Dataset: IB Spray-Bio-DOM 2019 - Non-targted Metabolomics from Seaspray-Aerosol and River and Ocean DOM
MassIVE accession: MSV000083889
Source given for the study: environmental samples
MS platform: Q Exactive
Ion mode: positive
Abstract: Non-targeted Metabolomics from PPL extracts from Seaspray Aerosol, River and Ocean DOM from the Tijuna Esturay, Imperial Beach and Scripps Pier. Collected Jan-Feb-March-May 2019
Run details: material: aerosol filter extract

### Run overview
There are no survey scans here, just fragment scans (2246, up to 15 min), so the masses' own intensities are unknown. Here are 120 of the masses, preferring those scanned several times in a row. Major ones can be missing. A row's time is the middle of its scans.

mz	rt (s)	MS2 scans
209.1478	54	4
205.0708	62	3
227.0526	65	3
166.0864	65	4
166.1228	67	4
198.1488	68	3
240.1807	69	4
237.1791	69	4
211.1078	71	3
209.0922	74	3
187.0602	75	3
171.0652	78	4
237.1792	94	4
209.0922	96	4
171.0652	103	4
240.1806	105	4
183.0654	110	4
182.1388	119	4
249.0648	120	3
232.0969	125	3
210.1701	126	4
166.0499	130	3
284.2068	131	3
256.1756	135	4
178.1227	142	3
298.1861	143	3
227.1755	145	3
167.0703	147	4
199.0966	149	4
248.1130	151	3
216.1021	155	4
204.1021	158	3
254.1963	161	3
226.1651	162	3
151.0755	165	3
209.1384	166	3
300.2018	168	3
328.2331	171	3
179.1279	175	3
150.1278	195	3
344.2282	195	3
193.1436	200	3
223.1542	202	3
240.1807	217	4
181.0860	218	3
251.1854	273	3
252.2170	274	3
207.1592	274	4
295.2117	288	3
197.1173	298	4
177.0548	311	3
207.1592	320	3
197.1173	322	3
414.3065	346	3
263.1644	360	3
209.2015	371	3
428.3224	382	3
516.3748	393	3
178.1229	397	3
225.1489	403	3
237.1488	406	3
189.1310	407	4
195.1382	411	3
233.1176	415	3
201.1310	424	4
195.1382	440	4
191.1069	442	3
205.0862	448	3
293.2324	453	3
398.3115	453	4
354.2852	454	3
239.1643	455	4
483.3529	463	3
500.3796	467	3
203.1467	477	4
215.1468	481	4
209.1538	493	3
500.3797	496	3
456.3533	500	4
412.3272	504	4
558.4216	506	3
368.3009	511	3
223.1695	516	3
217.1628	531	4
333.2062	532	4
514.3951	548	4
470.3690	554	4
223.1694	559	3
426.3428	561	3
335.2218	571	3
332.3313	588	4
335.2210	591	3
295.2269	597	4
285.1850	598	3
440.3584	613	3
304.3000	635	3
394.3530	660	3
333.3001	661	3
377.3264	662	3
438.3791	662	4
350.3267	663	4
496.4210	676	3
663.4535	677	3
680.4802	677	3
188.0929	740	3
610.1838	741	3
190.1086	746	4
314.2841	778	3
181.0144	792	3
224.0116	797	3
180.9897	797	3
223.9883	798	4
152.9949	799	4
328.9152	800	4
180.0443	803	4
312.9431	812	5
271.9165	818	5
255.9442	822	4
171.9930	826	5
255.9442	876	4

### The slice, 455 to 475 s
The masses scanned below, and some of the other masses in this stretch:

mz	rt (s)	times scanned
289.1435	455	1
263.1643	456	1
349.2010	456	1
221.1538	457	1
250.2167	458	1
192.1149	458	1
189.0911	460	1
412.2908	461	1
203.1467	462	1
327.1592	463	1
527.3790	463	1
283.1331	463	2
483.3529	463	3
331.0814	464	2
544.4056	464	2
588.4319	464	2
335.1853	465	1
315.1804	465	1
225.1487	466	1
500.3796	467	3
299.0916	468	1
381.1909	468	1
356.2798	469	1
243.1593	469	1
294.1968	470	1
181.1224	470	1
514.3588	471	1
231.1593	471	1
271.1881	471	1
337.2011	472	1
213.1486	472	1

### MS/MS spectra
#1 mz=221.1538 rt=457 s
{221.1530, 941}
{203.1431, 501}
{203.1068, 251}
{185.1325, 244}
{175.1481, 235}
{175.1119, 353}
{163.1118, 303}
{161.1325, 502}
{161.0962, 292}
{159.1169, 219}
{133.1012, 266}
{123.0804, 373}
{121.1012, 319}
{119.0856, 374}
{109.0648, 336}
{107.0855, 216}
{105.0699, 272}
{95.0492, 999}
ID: Ion formula C14H21O2+; adduct and structure open. (p = 1.00).
Assigned peaks: 95.0492 C6H7O+ (C8H14O lost) | 105.0699 C8H9+ (C6H12O2 lost) | 107.0855 C8H11+ (C6H10O2 lost) | 109.0648 C7H9O+ (C7H12O lost) | 119.0856 C9H11+ (C5H10O2 lost) | 123.0804 C8H11O+ (C6H10O lost) | 133.1012 C10H13+ (C4H8O2 lost) | 159.1169 C12H15+ (C2H6O2 lost) | 161.0962 C11H13O+ (C3H8O lost) | 161.1325 C12H17+ (C2H4O2 lost) | 163.1118 C11H15O+ (C3H6O lost) | 175.1119 C12H15O+ (C2H6O lost) | 175.1481 C13H19+ (CH2O2 lost) | 185.1325 C14H17+ (2 H2O lost) | 203.1431 C14H19O+ (H2O lost) | 221.1530 C14H21O2+ precursor

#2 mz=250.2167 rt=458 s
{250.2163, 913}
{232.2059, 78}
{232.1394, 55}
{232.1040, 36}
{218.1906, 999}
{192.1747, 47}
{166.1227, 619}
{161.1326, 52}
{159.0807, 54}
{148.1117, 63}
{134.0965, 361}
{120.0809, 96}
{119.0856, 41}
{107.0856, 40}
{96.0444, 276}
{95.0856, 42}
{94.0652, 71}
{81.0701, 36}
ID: Ion C16H28NO+, likely [M+H]+ of C16H27NO; structure open. (p = 0.80).
Assigned peaks: 94.0652 C6H8N+ (C10H20O lost) | 95.0856 C7H11+ (C9H17NO lost) | 96.0444 C5H6NO+ (C11H22 lost) | 107.0856 C8H11+ (C8H17NO lost) | 119.0856 C9H11+ (C7H17NO lost) | 120.0809 C8H10N+ (C8H18O lost) | 134.0965 C9H12N+ (C7H16O lost) | 148.1117 C10H14N+ (C6H14O lost) | 161.1326 C12H17+ (C4H11NO lost) | 166.1227 C10H16NO+ (C6H12 lost) | 192.1747 C13H22N+ (C3H6O lost) | 218.1906 C15H24N+ (CH4O lost) | 232.2059 C16H26N+ (H2O lost) | 250.2163 C16H28NO+ precursor

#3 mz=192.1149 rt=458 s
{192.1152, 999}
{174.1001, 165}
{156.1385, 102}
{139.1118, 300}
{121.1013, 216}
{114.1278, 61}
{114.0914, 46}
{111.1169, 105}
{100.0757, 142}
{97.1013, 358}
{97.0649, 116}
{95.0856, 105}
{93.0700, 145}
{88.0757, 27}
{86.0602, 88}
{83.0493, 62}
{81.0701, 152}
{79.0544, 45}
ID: Ion C9H19ClNO+, likely [M+H]+ of C9H18ClNO; structure open. (p = 0.78).
Assigned peaks: 79.0544 C6H7+ | 81.0701 C6H9+ | 83.0493 C5H7O+ | 86.0602 C4H8NO+ (C5H11Cl lost) | 88.0757 C4H10NO+ (C5H9Cl lost) | 93.0700 C7H9+ | 95.0856 C7H11+ | 97.0649 C6H9O+ | 97.1013 C7H13+ (C2H6ClNO lost) | 100.0757 C5H10NO+ (C4H9Cl lost) | 111.1169 C8H15+ (CH4ClNO lost) | 114.0914 C6H12NO+ (C3H7Cl lost) | 114.1278 C7H16N+ (C2H3ClO lost) | 156.1385 C9H18NO+ (HCl lost) | 192.1152 C9H19ClNO+ precursor
Possible structures for C9H18ClNO [M+H]+ (probability): 9-chlorononanamide, NC(=O)CCCCCCCCCl 0.44 | none of these 0.56

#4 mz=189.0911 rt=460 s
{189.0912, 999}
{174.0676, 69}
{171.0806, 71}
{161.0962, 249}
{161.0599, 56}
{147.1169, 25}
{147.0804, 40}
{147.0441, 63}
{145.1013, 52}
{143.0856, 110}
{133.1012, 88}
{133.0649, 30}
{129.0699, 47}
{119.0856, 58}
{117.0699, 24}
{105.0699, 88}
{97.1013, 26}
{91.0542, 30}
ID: Ion formula C12H13O2+; adduct and structure open. (p = 0.99).
Assigned peaks: 91.0542 C7H7+ (C5H6O2 lost) | 105.0699 C8H9+ (C4H4O2 lost) | 117.0699 C9H9+ (C3H4O2 lost) | 119.0856 C9H11+ (C3H2O2 lost) | 129.0699 C10H9+ (C2H4O2 lost) | 133.0649 C9H9O+ (C3H4O lost) | 133.1012 C10H13+ (C2O2 lost) | 143.0856 C11H11+ (CH2O2 lost) | 145.1013 C11H13+ (CO2 lost) | 147.0441 C9H7O2+ (C3H6 lost) | 147.0804 C10H11O+ (C2H2O lost) | 161.0599 C10H9O2+ (C2H4 lost) | 161.0962 C11H13O+ (CO lost) | 171.0806 C12H11O+ (H2O lost) | 174.0676 C11H10O2+• | 189.0912 C12H13O2+ precursor

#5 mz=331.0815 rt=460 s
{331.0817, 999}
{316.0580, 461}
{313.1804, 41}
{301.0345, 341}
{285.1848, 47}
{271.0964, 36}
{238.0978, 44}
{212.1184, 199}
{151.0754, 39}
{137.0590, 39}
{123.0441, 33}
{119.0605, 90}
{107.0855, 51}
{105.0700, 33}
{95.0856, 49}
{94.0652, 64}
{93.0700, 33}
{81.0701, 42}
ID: Tentative composition C17H15O7+. (p = 0.86).
Assigned peaks: 81.0701 C6H9+ | 93.0700 C7H9+ | 105.0700 C8H9+ | 123.0441 C7H7O2+ | 137.0590 C8H9O2+ (C9H6O5 lost) | 151.0754 C9H11O2+ (C8H4O5 lost) | 301.0345 C15H9O7+ (C2H6 lost) | 316.0580 C16H12O7+• | 331.0817 C17H15O7+ precursor

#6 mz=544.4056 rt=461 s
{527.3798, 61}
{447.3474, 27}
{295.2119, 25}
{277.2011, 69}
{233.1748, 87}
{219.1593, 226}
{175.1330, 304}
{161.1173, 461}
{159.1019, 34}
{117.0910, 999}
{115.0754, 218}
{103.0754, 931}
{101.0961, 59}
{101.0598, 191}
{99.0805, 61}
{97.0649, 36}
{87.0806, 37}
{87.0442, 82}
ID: Ion C26H58NO10+, likely [M+NH4]+ of C26H54O10; structure open. (p = 0.99).
Assigned peaks: 87.0442 C4H7O2+ | 99.0805 C6H11O+ | 101.0598 C5H9O2+ | 101.0961 C6H13O+ | 103.0754 C5H11O2+ | 115.0754 C6H11O2+ | 117.0910 C6H13O2+ | 161.1173 C8H17O3+ | 175.1330 C9H19O3+ | 219.1593 C11H23O4+ | 233.1748 C12H25O4+ | 277.2011 C14H29O5+ | 527.3798 C26H55O10+ (NH3 lost)
Possible structures for C26H54O10 [M+NH4]+ (probability): CC(O)COC(C)COC(C)COC(C)COC(C)COC(C)COC(C)COC(C)COCCO (in silico) 0.15 | CCOCC(O)COC(C)COC(C)COC(C)COC(C)COC(C)COC(C)COC(C)CO 0.05 | CC(CO)OCC(C)OCC(C)OCC(C)OCC(C)OCC(C)OCC(C)OCC(C)OCCO (in silico) 0.05 | none of these 0.75

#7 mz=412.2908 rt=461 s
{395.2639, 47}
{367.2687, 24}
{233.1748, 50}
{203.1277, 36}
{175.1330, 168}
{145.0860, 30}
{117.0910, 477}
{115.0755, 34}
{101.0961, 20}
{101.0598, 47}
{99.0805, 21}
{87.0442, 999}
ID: Ion C19H42NO8+, likely [M+NH4]+ of C19H38O8; structure open. (p = 0.97).
Assigned peaks: 87.0442 C4H7O2+ | 101.0598 C5H9O2+ | 117.0910 C6H13O2+ | 175.1330 C9H19O3+ | 233.1748 C12H25O4+ (C7H17NO4 lost) | 395.2639 C19H39O8+ (NH3 lost)
Possible structures for C19H38O8 [M+NH4]+ (probability): CC(O)COC(C)COC(C)COC(C)COC(C)COC(C)COC=O (in silico) 0.14 | CC(COC(C)COC(C)COC(C)COC(C)COC(C)CO)OC=O (in silico) 0.06 | none of these 0.80

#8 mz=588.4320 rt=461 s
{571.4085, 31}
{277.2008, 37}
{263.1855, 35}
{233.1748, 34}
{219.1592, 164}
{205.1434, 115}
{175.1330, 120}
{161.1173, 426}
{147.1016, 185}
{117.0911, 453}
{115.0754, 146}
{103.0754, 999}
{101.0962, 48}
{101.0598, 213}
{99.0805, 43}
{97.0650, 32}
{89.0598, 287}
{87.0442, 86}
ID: Ion C28H62NO11+, likely [M+NH4]+ of C28H58O11; structure open. (p = 0.96). Likely class: Organooxygen compounds.
Assigned peaks: 87.0442 C4H7O2+ | 89.0598 C4H9O2+ | 99.0805 C6H11O+ | 101.0598 C5H9O2+ | 101.0962 C6H13O+ | 103.0754 C5H11O2+ | 115.0754 C6H11O2+ | 117.0911 C6H13O2+ | 147.1016 C7H15O3+ | 161.1173 C8H17O3+ | 175.1330 C9H19O3+ | 205.1434 C10H21O4+ | 219.1592 C11H23O4+

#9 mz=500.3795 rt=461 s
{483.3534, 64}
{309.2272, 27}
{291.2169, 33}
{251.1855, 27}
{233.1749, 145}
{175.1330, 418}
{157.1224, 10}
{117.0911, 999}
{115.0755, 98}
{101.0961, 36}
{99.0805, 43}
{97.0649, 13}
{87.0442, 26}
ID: [M+NH4]+ of C24H50O9, probably PPG (8), CC(O)COC(C)COC(C)COC(C)COC(C)COC(C)COC(C)COC(C)CO. (p = 0.77).
Assigned peaks: 99.0805 C6H11O+ | 115.0755 C6H11O2+ | 117.0911 C6H13O2+ | 175.1330 C9H19O3+ | 233.1749 C12H25O4+ | 483.3534 C24H51O9+ (NH3 lost)
Possible structures for C24H50O9 [M+NH4]+ (probability): PPG (8), CC(O)COC(C)COC(C)COC(C)COC(C)COC(C)COC(C)COC(C)CO 0.77 | OCCCOCCCOCCCOCCCOCCCOCCCOCCCOCCCO 0.05 | CC(O)COC(C)COC(C)COC(C)COCC(C)OCC(C)OCC(C)OCC(C)O 0.04 | none of these 0.14

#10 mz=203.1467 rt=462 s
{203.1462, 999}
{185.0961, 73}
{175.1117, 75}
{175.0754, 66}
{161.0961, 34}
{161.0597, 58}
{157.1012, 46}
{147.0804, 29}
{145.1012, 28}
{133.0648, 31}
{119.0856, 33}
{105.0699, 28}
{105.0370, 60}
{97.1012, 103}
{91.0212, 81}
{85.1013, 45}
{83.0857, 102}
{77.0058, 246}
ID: Tentative composition C11H23OS+. This spectrum alone may not be enough to confirm it. (p = 0.83).
Assigned peaks: 77.0058 C2H5OS+ (C9H18 lost) | 83.0857 C6H11+ (C5H12OS lost) | 85.1013 C6H13+ (C5H10OS lost) | 91.0212 C3H7OS+ (C8H16 lost) | 97.1012 C7H13+ (C4H10OS lost) | 105.0370 C4H9OS+ (C7H14 lost) | 203.1462 C11H23OS+ precursor

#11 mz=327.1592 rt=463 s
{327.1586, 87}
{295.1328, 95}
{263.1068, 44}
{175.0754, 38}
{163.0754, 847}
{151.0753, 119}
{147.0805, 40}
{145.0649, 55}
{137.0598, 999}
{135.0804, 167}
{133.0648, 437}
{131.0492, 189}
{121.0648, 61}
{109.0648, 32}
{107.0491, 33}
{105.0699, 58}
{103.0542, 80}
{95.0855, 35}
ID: Ion formula C20H23O4+; adduct and structure open. (p = 1.00).
Assigned peaks: 103.0542 C8H7+ | 105.0699 C8H9+ | 121.0648 C8H9O+ | 131.0492 C9H7O+ (C11H16O3 lost) | 133.0648 C9H9O+ (C11H14O3 lost) | 135.0804 C9H11O+ (C11H12O3 lost) | 137.0598 C8H9O2+ (C12H14O2 lost) | 145.0649 C10H9O+ (C10H14O3 lost) | 147.0805 C10H11O+ (C10H12O3 lost) | 151.0753 C9H11O2+ (C11H12O2 lost) | 163.0754 C10H11O2+ (C10H12O2 lost) | 263.1068 C18H15O2+ | 295.1328 C19H19O3+ (CH4O lost) | 327.1586 C20H23O4+ precursor

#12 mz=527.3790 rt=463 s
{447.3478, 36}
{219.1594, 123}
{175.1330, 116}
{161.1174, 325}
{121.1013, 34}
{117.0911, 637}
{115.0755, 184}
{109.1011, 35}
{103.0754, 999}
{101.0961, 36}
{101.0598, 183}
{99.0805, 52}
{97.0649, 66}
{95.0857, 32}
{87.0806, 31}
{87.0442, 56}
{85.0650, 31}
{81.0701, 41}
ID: Appears at about the same time as scan 6, and together they fit one molecule, C26H54O10, as [M+NH4]+ there and [M+H]+ here. That would make the ion C26H55O10+.
Assigned peaks: 99.0805 C6H11O+ | 101.0598 C5H9O2+ | 101.0961 C6H13O+ | 103.0754 C5H11O2+ | 115.0755 C6H11O2+ | 117.0911 C6H13O2+ | 161.1174 C8H17O3+ | 175.1330 C9H19O3+ | 219.1594 C11H23O4+

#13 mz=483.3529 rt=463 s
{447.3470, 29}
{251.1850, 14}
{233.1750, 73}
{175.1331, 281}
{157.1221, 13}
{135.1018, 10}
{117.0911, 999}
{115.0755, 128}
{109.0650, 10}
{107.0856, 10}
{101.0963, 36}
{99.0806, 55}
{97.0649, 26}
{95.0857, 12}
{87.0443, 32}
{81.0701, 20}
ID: Comes out with scan 9, and the two masses fit one molecule, C24H50O9, as [M+NH4]+ there and [M+H]+ here. [M+H]+ of C24H50O9; best candidate, uncertain: PPG (8), CC(O)COC(C)COC(C)COC(C)COC(C)COC(C)COC(C)COC(C)CO. (p = 0.63). Likely class: Organooxygen compounds.
Assigned peaks: 99.0806 C6H11O+ | 115.0755 C6H11O2+ | 117.0911 C6H13O2+ | 175.1331 C9H19O3+ | 233.1750 C12H25O4+
Possible structures for C24H50O9 [M+H]+ (probability): PPG (8), CC(O)COC(C)COC(C)COC(C)COC(C)COC(C)COC(C)COC(C)CO 0.63 | CC(O)COC(C)COC(C)COC(C)COCC(C)OCC(C)OCC(C)OCC(C)O 0.06 | OCCCOCCCOCCCOCCCOCCCOCCCOCCCOCCCO 0.06 | none of these 0.25

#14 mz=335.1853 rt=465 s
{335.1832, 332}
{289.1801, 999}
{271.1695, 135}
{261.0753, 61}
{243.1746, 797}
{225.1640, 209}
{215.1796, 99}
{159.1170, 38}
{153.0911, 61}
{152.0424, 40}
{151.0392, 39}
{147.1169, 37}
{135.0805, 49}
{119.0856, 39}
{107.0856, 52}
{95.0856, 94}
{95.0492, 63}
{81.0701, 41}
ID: Ion C19H27O5+, likely [M+H]+ of C19H26O5; structure open. (p = 0.94).
Assigned peaks: 81.0701 C6H9+ | 95.0492 C6H7O+ | 95.0856 C7H11+ | 107.0856 C8H11+ | 135.0805 C9H11O+ | 153.0911 C9H13O2+ (C10H14O3 lost) | 215.1796 C16H23+ (C3H4O5 lost) | 225.1640 C17H21+ (C2H6O5 lost) | 243.1746 C17H23O+ (C2H4O4 lost) | 271.1695 C18H23O2+ (CH2O2 + H2O lost) | 289.1801 C18H25O3+ (CH2O2 lost) | 335.1832 C19H27O5+ precursor

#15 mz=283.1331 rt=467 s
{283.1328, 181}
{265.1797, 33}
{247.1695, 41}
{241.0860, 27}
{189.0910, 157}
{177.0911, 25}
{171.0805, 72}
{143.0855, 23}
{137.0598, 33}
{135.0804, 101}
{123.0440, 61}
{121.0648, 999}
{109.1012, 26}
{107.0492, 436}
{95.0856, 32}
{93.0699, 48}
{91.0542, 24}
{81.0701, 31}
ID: Ion formula C18H19O3+; adduct and structure open. (p = 1.00).
Assigned peaks: 93.0699 C7H9+ (C11H10O3 lost) | 107.0492 C7H7O+ (C11H12O2 lost) | 121.0648 C8H9O+ (C10H10O2 lost) | 123.0440 C7H7O2+ (C11H12O lost) | 135.0804 C9H11O+ (C9H8O2 lost) | 171.0805 C12H11O+ (C6H8O2 lost) | 189.0910 C12H13O2+ (C6H6O lost) | 283.1328 C18H19O3+ precursor
Possible structures for C18H18O3 [M+H]+ (probability): Oc1ccc(C2Oc3ccc(O)cc3C3CCCC32)cc1 0.37 | none of these 0.63

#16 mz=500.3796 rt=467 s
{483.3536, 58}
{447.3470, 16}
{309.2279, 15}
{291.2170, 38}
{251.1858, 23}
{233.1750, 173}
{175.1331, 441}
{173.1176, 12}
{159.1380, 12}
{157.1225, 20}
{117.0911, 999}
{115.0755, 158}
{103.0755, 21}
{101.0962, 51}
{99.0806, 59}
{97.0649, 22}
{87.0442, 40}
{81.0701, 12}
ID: [M+NH4]+ of C24H50O9, probably PPG (8), CC(O)COC(C)COC(C)COC(C)COC(C)COC(C)COC(C)COC(C)CO. (p = 0.77). Likely class: Organooxygen compounds.
Assigned peaks: 99.0806 C6H11O+ | 101.0962 C6H13O+ | 115.0755 C6H11O2+ | 117.0911 C6H13O2+ | 175.1331 C9H19O3+ | 233.1750 C12H25O4+ | 483.3536 C24H51O9+ (NH3 lost)
Possible structures for C24H50O9 [M+NH4]+ (probability): PPG (8), CC(O)COC(C)COC(C)COC(C)COC(C)COC(C)COC(C)COC(C)CO 0.77 | OCCCOCCCOCCCOCCCOCCCOCCCOCCCOCCCO 0.05 | CC(O)COC(C)COC(C)COC(C)COCC(C)OCC(C)OCC(C)OCC(C)O 0.04 | none of these 0.14

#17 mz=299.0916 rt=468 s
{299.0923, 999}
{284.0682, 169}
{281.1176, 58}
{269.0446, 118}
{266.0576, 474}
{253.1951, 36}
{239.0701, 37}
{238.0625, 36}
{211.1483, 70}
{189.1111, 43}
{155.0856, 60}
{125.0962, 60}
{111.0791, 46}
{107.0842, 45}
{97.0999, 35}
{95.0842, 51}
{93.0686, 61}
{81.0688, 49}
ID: Ion formula C17H15O5+; adduct and structure open. (p = 1.00).
Assigned peaks: 155.0856 C12H11+ (C5H4O5 lost) | 239.0701 C15H11O3+ (C2H4O2 lost) | 266.0576 C16H10O4+• | 269.0446 C15H9O5+ (C2H6 lost) | 284.0682 C16H12O5+• | 299.0923 C17H15O5+ precursor

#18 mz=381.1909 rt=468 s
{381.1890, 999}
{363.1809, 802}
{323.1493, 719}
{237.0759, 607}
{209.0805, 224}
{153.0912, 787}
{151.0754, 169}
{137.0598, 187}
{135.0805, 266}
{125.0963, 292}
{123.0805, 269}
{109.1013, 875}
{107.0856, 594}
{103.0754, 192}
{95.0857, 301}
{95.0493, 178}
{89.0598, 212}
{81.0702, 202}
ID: Ion formula C20H29O7+; adduct and structure open. (p = 1.00).
Assigned peaks: 81.0702 C6H9+ | 89.0598 C4H9O2+ | 95.0493 C6H7O+ | 95.0857 C7H11+ | 103.0754 C5H11O2+ | 107.0856 C8H11+ | 109.1013 C8H13+ | 123.0805 C8H11O+ | 125.0963 C8H13O+ | 135.0805 C9H11O+ | 137.0598 C8H9O2+ | 151.0754 C9H11O2+ | 153.0912 C9H13O2+ | 209.0805 C11H13O4+ (C9H16O3 lost) | 237.0759 C12H13O5+ (C8H16O2 lost) | 323.1493 C17H23O6+ (C3H6O lost) | 363.1809 C20H27O6+ (H2O lost) | 381.1890 C20H29O7+ precursor

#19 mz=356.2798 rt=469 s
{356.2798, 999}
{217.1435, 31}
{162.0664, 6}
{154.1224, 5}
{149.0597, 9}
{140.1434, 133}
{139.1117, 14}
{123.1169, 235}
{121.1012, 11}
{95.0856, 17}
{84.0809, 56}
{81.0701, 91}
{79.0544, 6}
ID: Ion formula C20H38NO4+; adduct and structure open. (p = 1.00).
Assigned peaks: 81.0701 C6H9+ | 84.0809 C5H10N+ | 95.0856 C7H11+ | 123.1169 C9H15+ | 139.1117 C9H15O+ | 140.1434 C9H18N+ | 149.0597 C9H9O2+ | 217.1435 C11H21O4+ (C9H17N lost) | 356.2798 C20H38NO4+ precursor

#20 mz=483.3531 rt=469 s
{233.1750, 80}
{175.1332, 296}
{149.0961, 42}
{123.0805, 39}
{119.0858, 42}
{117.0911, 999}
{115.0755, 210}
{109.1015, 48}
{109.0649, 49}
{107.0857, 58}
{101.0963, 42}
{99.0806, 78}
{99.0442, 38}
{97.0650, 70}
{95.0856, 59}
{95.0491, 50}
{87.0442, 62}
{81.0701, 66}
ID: Appears at about the same time as scan 9, and the two masses fit one molecule, C24H50O9, as [M+NH4]+ there and [M+H]+ here. Likely PPG (8), CC(O)COC(C)COC(C)COC(C)COC(C)COC(C)COC(C)COC(C)CO or a close isomer (C24H50O9, [M+H]+). (p = 0.88). Likely class: Organooxygen compounds.
Assigned peaks: 81.0701 C6H9+ | 87.0442 C4H7O2+ | 95.0491 C6H7O+ | 95.0856 C7H11+ | 97.0650 C6H9O+ | 99.0806 C6H11O+ | 101.0963 C6H13O+ | 107.0857 C8H11+ | 109.0649 C7H9O+ | 109.1015 C8H13+ | 115.0755 C6H11O2+ | 117.0911 C6H13O2+ | 119.0858 C9H11+ | 149.0961 C10H13O+ | 175.1332 C9H19O3+ | 233.1750 C12H25O4+
Possible structures for C24H50O9 [M+H]+ (probability): PPG (8), CC(O)COC(C)COC(C)COC(C)COC(C)COC(C)COC(C)COC(C)CO 0.32 | CC(O)COC(C)COC(C)COC(C)COCC(C)OCC(C)OCC(C)OCC(C)O 0.06 | none of these 0.62

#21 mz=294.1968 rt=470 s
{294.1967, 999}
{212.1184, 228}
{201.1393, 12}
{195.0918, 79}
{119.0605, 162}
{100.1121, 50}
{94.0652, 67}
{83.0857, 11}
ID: Ion C19H24N3+, likely [M+H]+ of C19H23N3; structure open. (p = 0.98).
Assigned peaks: 83.0857 C6H11+ | 94.0652 C6H8N+ | 100.1121 C6H14N+ (C13H10N2 lost) | 119.0605 C7H7N2+ (C12H17N lost) | 195.0918 C13H11N2+ (C6H13N lost) | 201.1393 C13H17N2+ (C6H7N lost) | 212.1184 C13H14N3+ (C6H10 lost) | 294.1967 C19H24N3+ precursor
Possible structures for C19H23N3 [M+H]+ (probability): 2-cyclohexyl-1,3-diphenylguanidine, c1ccc(NC(=NC2CCCCC2)Nc2ccccc2)cc1 0.30 | none of these 0.70

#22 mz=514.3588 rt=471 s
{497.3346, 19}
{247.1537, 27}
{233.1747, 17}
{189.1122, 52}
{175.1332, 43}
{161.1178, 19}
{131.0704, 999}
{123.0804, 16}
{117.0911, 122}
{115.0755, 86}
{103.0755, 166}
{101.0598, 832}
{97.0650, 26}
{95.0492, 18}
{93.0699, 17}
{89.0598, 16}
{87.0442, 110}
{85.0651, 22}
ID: Ion C24H52NO10+, likely [M+NH4]+ of C24H48O10; structure open. (p = 0.78).
Assigned peaks: 87.0442 C4H7O2+ | 101.0598 C5H9O2+ | 103.0755 C5H11O2+ | 115.0755 C6H11O2+ | 117.0911 C6H13O2+ | 131.0704 C6H11O3+ | 175.1332 C9H19O3+ | 189.1122 C9H17O4+

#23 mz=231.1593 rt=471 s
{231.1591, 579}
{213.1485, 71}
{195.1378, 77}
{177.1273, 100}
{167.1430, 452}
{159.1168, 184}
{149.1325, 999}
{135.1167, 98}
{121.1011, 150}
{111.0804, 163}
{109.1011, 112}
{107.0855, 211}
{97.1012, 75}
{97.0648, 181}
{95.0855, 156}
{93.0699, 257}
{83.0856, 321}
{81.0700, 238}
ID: Neutral formula C12H22O4 ([M+H]+); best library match Dodecanedioic acid, SMILES O=C(O)CCCCCCCCCCC(=O)O. In shorthand, FA 12:1;O2. Branching and double-bond position are not determined by this spectrum. Compound class: Fatty Acyls.
Assigned peaks: 81.0700 C6H9+ (C6H14O4 lost) | 83.0856 C6H11+ (C6H12O4 lost) | 93.0699 C7H9+ | 95.0855 C7H11+ (C5H12O4 lost) | 97.0648 C6H9O+ (C6H14O3 lost) | 97.1012 C7H13+ (C5H10O4 lost) | 107.0855 C8H11+ | 109.1011 C8H13+ (C4H10O4 lost) | 111.0804 C7H11O+ (C5H12O3 lost) | 135.1167 C10H15+ | 149.1325 C11H17+ | 159.1168 C12H15+ | 167.1430 C11H19O+ (CH2O2 + H2O lost) | 177.1273 C12H17O+ (3 H2O lost) | 195.1378 C12H19O2+ (2 H2O lost) | 213.1485 C12H21O3+ (H2O lost) | 231.1591 C12H23O4+ precursor

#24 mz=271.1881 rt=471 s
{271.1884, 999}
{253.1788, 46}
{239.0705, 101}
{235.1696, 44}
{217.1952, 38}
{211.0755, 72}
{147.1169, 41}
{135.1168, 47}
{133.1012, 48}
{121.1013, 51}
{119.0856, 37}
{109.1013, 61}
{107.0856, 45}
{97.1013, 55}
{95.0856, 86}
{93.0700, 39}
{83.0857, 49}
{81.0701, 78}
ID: Ion C13H28NaO4+, likely [M+Na]+ of C13H28O4; structure open. Another ion of the same compound would help confirm this. (p = 0.84).
Assigned peaks: 81.0701 C6H9+ | 83.0857 C6H11+ | 93.0700 C7H9+ | 95.0856 C7H11+ | 97.1013 C7H13+ | 107.0856 C8H11+ | 109.1013 C8H13+ | 119.0856 C9H11+ | 133.1012 C10H13+ | 135.1168 C10H15+ | 147.1169 C11H15+ | 271.1884 C13H28NaO4+ precursor

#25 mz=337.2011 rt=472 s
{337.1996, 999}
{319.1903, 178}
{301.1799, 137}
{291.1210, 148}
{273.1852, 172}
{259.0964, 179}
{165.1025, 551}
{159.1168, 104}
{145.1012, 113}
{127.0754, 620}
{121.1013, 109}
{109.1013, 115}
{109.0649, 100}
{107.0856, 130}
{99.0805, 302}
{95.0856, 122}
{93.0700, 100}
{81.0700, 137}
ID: Ion formula C19H29O5+; adduct and structure open. (p = 0.94).
Assigned peaks: 81.0700 C6H9+ | 93.0700 C7H9+ | 95.0856 C7H11+ | 99.0805 C6H11O+ | 107.0856 C8H11+ | 109.0649 C7H9O+ | 109.1013 C8H13+ | 127.0754 C7H11O2+ | 145.1012 C11H13+ (C8H16O5 lost) | 159.1168 C12H15+ (C7H14O5 lost) | 273.1852 C18H25O2+ (CH2O2 + H2O lost) | 301.1799 C19H25O3+ (2 H2O lost) | 319.1903 C19H27O4+ (H2O lost) | 337.1996 C19H29O5+ precursor

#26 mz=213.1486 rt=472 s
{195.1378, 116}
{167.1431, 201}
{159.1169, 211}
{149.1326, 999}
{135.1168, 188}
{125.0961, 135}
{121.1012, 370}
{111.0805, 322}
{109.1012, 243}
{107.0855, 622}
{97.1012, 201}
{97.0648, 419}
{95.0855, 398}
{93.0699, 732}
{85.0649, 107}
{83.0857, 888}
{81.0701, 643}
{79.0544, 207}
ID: Elutes with scan 23, and the two masses fit one molecule, C12H22O4, as [M+H]+ there and [M+H-H2O]+ here. The ion is then C12H21O3+.
Assigned peaks: 79.0544 C6H7+ (C6H14O3 lost) | 81.0701 C6H9+ (C6H12O3 lost) | 83.0857 C6H11+ (C6H10O3 lost) | 85.0649 C5H9O+ (C7H12O2 lost) | 93.0699 C7H9+ (C5H12O3 lost) | 95.0855 C7H11+ (C5H10O3 lost) | 97.0648 C6H9O+ (C6H12O2 lost) | 97.1012 C7H13+ (C5H8O3 lost) | 107.0855 C8H11+ (C4H10O3 lost) | 109.1012 C8H13+ (C4H8O3 lost) | 111.0805 C7H11O+ (C5H10O2 lost) | 125.0961 C8H13O+ (C4H8O2 lost) | 135.1168 C10H15+ (C2H6O3 lost) | 149.1326 C11H17+ (CH2O2 + H2O lost) | 159.1169 C12H15+ (3 H2O lost) | 167.1431 C11H19O+ (CH2O2 lost) | 195.1378 C12H19O2+ (H2O lost)

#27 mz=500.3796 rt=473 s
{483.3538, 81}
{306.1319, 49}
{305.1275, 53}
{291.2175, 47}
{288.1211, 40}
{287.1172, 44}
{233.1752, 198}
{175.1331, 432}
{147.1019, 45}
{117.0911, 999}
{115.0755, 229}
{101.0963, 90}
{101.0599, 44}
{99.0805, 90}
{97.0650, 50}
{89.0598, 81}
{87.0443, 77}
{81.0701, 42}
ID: [M+NH4]+ of C24H50O9, probably PPG (8), CC(O)COC(C)COC(C)COC(C)COC(C)COC(C)COC(C)COC(C)CO. (p = 0.74). Likely class: Organooxygen compounds.
Assigned peaks: 81.0701 C6H9+ | 87.0443 C4H7O2+ | 89.0598 C4H9O2+ | 97.0650 C6H9O+ | 99.0805 C6H11O+ | 101.0599 C5H9O2+ | 101.0963 C6H13O+ | 115.0755 C6H11O2+ | 117.0911 C6H13O2+ | 147.1019 C7H15O3+ | 175.1331 C9H19O3+ | 233.1752 C12H25O4+ | 483.3538 C24H51O9+ (NH3 lost)
Possible structures for C24H50O9 [M+NH4]+ (probability): PPG (8), CC(O)COC(C)COC(C)COC(C)COC(C)COC(C)COC(C)COC(C)CO 0.74 | OCCCOCCCOCCCOCCCOCCCOCCCOCCCOCCCO 0.05 | CC(O)COC(C)COC(C)COC(C)COCC(C)OCC(C)OCC(C)OCC(C)O 0.04 | none of these 0.17

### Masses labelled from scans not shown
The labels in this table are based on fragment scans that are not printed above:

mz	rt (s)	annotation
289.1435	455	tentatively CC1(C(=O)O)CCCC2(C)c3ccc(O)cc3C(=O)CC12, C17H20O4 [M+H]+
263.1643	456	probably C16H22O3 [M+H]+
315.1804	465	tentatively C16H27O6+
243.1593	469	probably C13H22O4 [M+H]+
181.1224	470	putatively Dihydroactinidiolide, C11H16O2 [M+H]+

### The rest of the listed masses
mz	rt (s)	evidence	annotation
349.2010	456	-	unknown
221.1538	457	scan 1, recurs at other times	C14H21O2+ (perhaps background, or a peak's tail)
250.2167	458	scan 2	probably C16H27NO [M+H]+
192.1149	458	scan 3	probably C9H18ClNO [M+H]+
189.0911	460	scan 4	C12H13O2+
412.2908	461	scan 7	probably C19H38O8 [M+NH4]+
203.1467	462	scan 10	tentatively C11H23OS+
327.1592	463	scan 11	C20H23O4+
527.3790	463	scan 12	probably C26H54O10 [M+H]+
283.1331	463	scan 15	C18H19O3+
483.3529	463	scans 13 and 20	likely PPG (8) or an isomer, C24H50O9 [M+H]+, usually a lab contaminant
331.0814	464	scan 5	tentatively C17H15O7+
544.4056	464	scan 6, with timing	probably [M+NH4]+ of the molecule that gives 527.3790 (C26H54O10)
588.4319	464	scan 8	probably C28H58O11 [M+NH4]+
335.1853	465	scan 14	probably C19H26O5 [M+H]+
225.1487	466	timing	probably [M+H-H2O]+ of the molecule that gives 243.1593 (C13H22O4)
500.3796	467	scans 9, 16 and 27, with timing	probably [M+NH4]+ of the molecule that gives 483.3529 (likely PPG (8) or an isomer), usually a lab contaminant
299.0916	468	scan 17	C17H15O5+
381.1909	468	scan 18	C20H29O7+
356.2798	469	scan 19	C20H38NO4+
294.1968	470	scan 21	probably C19H23N3 [M+H]+
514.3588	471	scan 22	probably C24H48O10 [M+NH4]+
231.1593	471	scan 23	putatively Dodecanedioic acid or an isomer, C12H22O4 [M+H]+
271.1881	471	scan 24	probably C13H28O4 [M+Na]+
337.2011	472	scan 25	C19H29O5+
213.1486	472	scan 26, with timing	probably [M+H-H2O]+ of the molecule that gives 231.1593 (putatively Dodecanedioic acid or an isomer)

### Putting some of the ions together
- At 463 s, 2 masses probably come from one molecule, C26H54O10: 527.3790 [M+H]+ and 544.4056 [M+NH4]+.
- At 463 s, 2 masses probably come from one molecule, likely PPG (8) or an isomer (C24H50O9), usually a lab contaminant: 483.3529 [M+H]+ and 500.3796 [M+NH4]+.
- At 469 s, 2 masses probably come from one molecule, C13H22O4: 243.1593 [M+H]+ and 225.1487 [M+H-H2O]+.
- At 471 s, 2 masses probably come from one molecule, putatively Dodecanedioic acid or an isomer (C12H22O4): 231.1593 [M+H]+ and 213.1486 [M+H-H2O]+.